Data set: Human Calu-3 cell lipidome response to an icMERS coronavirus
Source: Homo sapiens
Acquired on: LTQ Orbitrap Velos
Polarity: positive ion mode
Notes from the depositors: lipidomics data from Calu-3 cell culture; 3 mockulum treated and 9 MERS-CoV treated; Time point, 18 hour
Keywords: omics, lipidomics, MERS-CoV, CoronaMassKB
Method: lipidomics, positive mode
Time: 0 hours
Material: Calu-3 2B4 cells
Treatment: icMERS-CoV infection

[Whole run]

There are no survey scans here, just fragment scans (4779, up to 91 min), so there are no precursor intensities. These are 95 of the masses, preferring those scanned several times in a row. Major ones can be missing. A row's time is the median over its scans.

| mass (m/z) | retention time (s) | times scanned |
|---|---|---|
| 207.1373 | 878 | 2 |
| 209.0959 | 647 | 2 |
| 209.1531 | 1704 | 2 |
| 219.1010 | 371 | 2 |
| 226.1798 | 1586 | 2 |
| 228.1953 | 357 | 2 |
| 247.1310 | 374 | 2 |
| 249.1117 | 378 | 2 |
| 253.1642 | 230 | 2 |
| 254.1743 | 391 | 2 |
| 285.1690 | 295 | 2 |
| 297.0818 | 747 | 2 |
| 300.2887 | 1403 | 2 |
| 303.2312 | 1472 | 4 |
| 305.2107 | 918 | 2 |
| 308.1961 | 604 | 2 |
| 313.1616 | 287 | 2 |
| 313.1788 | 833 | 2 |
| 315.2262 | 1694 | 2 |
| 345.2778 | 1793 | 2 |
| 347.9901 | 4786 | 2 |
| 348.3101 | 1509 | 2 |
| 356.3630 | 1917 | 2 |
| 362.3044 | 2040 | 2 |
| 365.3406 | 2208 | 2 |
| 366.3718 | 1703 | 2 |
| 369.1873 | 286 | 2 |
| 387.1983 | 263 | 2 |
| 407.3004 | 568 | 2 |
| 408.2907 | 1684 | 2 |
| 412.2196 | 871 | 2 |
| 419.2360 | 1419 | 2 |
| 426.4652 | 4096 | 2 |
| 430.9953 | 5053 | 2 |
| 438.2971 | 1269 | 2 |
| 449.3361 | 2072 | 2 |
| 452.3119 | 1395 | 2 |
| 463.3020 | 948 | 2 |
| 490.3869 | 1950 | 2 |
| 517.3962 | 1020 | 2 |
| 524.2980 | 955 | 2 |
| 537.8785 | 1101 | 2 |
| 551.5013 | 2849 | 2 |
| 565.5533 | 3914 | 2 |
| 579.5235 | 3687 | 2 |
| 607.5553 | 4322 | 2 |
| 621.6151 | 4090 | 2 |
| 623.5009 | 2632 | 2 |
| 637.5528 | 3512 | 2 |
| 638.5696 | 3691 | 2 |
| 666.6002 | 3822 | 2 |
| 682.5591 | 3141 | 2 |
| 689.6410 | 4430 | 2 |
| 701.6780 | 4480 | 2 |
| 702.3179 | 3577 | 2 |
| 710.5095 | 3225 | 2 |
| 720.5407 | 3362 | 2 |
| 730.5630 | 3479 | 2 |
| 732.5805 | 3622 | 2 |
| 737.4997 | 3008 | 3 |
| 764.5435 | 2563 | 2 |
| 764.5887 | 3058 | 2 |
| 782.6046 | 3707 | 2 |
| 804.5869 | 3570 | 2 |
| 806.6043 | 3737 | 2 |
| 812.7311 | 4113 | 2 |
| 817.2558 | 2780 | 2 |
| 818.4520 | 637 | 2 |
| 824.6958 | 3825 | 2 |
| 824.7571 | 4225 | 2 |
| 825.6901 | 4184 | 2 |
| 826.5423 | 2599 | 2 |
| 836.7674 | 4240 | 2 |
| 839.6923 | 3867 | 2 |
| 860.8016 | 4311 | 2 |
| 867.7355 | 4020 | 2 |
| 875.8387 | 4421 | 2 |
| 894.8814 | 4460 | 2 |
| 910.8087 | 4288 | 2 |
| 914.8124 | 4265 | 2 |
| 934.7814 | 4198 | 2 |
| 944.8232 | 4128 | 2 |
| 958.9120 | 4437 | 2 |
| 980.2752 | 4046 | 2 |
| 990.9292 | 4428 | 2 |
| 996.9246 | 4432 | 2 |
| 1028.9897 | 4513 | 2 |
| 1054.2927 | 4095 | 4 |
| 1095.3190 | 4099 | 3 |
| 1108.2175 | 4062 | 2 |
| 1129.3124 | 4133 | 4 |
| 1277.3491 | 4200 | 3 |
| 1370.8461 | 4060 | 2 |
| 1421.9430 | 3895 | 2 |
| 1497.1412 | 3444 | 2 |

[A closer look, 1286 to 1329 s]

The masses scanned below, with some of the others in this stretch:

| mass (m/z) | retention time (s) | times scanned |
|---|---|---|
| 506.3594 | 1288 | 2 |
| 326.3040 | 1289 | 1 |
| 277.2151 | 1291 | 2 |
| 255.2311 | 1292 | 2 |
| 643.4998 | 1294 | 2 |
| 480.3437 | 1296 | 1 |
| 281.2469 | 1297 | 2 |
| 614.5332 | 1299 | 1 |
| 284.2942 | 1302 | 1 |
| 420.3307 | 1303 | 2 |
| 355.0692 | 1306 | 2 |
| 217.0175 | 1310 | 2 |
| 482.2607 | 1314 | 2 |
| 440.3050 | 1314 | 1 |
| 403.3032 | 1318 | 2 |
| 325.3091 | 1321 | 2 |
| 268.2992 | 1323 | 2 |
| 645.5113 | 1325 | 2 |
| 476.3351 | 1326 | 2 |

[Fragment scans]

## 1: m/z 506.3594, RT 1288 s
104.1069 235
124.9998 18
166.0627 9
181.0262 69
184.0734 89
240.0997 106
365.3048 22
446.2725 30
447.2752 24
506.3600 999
Ion C26H53NO6P+, likely [M+H]+ of C26H52NO6P; structure open. Estimated probability 0.98. Likely class: Glycerophospholipids.
Annotated peaks: 104.1069 C5H14NO+ | 124.9998 C2H6O4P+ | 181.0262 C5H10O5P+ | 184.0734 C5H15NO4P+ | 240.0997 C8H19NO5P+ | 365.3048 C23H41O3+ | 506.3600 C26H53NO6P+ (precursor)

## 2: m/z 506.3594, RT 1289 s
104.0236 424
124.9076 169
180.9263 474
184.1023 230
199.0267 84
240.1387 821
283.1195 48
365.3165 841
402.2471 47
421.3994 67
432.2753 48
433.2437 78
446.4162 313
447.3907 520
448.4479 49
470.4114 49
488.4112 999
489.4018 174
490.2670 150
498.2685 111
Best ion formula, uncertain: C26H53NO6P+.

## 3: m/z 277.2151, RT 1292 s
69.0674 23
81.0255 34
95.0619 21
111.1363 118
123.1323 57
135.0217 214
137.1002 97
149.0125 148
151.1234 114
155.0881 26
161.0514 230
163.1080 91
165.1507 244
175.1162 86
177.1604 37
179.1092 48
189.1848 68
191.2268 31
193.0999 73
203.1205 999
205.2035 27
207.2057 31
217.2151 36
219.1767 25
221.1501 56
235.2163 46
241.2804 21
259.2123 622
The ion is C18H29O2+. This scan alone may not settle the call. Much of the strong signal is not assigned to this ion.

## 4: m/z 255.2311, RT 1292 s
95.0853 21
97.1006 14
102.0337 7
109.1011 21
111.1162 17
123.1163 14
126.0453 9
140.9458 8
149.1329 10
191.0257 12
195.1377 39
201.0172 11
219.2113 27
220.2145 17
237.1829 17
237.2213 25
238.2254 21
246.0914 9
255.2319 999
Ion C16H31O2+, likely [M+H]+ of C16H30O2; structure open.

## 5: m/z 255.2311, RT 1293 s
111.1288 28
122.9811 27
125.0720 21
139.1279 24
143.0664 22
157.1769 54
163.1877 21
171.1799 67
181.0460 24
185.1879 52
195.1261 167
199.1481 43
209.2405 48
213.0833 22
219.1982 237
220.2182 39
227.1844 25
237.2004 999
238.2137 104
The ion is C16H31O2+. This scan alone may not settle the call. Much of the strong signal is not assigned to this ion.

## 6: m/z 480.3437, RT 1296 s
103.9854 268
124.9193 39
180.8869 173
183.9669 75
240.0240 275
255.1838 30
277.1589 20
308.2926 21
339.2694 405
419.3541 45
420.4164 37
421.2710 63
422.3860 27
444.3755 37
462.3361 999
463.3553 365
The ion is C24H51NO6P+. This scan alone may not settle the call.

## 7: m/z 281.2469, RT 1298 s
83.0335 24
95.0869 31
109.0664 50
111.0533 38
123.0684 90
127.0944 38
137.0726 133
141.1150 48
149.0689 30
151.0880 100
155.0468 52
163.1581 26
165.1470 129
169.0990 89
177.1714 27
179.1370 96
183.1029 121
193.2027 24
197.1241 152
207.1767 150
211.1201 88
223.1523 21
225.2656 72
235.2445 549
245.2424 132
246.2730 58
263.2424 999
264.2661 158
Best ion formula, uncertain: C18H33O2+. Much of the strong signal is not assigned to this ion.

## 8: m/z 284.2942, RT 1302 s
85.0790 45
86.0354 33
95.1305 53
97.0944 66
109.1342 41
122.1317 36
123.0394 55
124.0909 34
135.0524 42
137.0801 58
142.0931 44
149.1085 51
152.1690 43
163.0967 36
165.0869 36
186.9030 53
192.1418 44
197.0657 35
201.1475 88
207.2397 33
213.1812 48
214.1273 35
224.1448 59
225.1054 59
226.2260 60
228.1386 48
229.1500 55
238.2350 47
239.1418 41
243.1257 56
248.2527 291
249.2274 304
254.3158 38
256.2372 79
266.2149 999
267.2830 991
Best ion formula, uncertain: C18H38NO+. Much of the strong signal is not assigned to this ion.

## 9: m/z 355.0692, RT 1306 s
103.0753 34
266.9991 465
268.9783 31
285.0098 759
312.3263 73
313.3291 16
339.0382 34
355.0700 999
Reads as siloxane background ion. Estimated probability 0.95.

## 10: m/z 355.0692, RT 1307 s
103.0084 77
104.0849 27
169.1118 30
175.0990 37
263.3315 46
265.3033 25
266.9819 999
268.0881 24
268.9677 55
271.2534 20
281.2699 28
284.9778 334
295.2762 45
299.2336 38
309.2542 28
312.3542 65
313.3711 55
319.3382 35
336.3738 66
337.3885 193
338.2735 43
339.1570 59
Reads as siloxane background ion. This scan alone may not settle the call. Estimated probability 0.93.

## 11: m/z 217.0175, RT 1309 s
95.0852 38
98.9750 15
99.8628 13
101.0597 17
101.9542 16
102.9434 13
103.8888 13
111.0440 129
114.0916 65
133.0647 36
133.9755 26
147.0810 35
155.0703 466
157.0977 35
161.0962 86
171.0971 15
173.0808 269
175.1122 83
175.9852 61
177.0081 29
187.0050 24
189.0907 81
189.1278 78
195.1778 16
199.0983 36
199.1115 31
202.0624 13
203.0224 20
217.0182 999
Low-mass fragments fit 111.0440 C6H7O2+.

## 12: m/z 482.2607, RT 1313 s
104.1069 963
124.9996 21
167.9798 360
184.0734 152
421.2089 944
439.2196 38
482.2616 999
Tentative formulas, best first: C25H37N3NaO5+ 0.12. Low-mass fragments fit 104.1069 C5H14NO+.

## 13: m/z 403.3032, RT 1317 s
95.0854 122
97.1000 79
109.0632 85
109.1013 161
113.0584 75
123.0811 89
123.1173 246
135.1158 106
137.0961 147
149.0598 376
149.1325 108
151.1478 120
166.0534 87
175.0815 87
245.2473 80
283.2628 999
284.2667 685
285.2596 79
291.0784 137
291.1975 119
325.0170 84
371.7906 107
Best ion formula, uncertain: C22H43O6+. This scan alone may not settle the call. Estimated probability 0.66.
Annotated peaks: 95.0854 C7H11+ | 109.1013 C8H13+ | 123.0811 C8H11O+ | 123.1173 C9H15+ | 137.0961 C9H13O+ | 149.0598 C9H9O2+ | 149.1325 C11H17+ | 151.1478 C11H19+ | 245.2473 C15H33O2+ loss of C7H10O4 | 283.2628 C18H35O2+ loss of C4H8O4

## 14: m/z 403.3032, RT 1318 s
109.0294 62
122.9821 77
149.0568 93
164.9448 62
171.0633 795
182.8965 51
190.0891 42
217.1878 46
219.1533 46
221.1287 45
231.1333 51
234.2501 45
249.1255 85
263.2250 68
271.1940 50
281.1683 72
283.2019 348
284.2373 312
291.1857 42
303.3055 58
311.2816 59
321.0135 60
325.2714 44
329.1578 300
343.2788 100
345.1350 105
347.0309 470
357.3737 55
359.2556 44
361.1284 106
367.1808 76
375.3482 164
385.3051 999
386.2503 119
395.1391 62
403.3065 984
Best ion formula, uncertain: C22H43O6+. This scan alone may not settle the call. Much of the strong signal is not assigned to this ion.

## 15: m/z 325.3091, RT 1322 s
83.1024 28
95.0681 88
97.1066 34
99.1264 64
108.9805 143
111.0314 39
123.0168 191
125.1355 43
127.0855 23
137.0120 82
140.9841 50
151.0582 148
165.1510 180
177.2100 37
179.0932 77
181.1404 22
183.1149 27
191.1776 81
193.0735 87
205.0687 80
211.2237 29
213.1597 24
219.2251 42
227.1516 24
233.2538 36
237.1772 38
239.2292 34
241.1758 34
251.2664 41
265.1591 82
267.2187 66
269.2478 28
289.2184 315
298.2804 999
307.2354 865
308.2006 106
The ion is C21H41O2+. This scan alone may not settle the call. Much of the strong signal is not assigned to this ion.

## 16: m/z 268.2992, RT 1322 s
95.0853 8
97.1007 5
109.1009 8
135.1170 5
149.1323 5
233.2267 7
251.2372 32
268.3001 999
Best ion formula, uncertain: C18H38N+.

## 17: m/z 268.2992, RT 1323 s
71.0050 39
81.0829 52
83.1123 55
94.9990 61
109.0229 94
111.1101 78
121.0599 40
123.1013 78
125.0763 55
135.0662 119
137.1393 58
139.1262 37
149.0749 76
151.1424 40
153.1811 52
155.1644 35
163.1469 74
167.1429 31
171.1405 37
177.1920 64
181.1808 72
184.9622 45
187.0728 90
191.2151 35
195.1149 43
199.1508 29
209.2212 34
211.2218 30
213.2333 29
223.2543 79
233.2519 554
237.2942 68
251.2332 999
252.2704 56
Best ion formula, uncertain: C18H38N+. Much of the strong signal is not assigned to this ion.

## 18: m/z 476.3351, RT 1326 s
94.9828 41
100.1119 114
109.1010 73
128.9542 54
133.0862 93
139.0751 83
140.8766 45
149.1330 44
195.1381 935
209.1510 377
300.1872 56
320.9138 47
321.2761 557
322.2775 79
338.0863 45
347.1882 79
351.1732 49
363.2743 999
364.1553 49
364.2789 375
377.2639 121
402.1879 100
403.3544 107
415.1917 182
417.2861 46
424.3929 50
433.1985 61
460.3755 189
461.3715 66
Best ion formula, uncertain: C28H46NO5+. This scan alone may not settle the call.

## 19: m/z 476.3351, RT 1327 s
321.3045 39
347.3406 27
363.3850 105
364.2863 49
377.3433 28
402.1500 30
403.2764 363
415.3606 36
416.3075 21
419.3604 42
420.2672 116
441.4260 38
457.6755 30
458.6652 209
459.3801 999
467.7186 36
Best ion formula, uncertain: C28H46NO5+. This scan alone may not settle the call. Much of the strong signal is not assigned to this ion.

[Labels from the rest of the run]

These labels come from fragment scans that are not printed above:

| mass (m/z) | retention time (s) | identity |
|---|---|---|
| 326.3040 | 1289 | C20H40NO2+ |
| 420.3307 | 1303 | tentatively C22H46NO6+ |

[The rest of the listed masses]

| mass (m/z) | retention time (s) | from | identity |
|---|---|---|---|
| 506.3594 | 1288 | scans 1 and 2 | probably C26H52NO6P [M+H]+ |
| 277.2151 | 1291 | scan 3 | probably C18H29O2+ (the spectrum may be mixed) |
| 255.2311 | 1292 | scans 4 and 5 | probably C16H30O2 [M+H]+ |
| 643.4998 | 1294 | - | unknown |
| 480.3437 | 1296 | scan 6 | probably C24H51NO6P+ |
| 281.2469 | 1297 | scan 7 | tentatively C18H33O2+ (the spectrum may be mixed) |
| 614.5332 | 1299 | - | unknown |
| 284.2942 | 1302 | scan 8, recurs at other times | tentatively C18H38NO+ (the spectrum may be mixed) (perhaps background, or a peak's tail) |
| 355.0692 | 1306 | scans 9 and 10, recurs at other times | probably a siloxane background ion (perhaps background, or a peak's tail) |
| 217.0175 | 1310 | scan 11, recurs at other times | unknown (perhaps background, or a peak's tail) |
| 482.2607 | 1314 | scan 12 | unknown |
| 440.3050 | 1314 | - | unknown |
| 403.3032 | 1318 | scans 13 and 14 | tentatively C22H43O6+ |
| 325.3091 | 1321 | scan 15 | probably C21H41O2+ (the spectrum may be mixed) |
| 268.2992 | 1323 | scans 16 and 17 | tentatively C18H38N+ |
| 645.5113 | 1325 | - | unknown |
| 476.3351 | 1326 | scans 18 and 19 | tentatively C28H46NO5+ |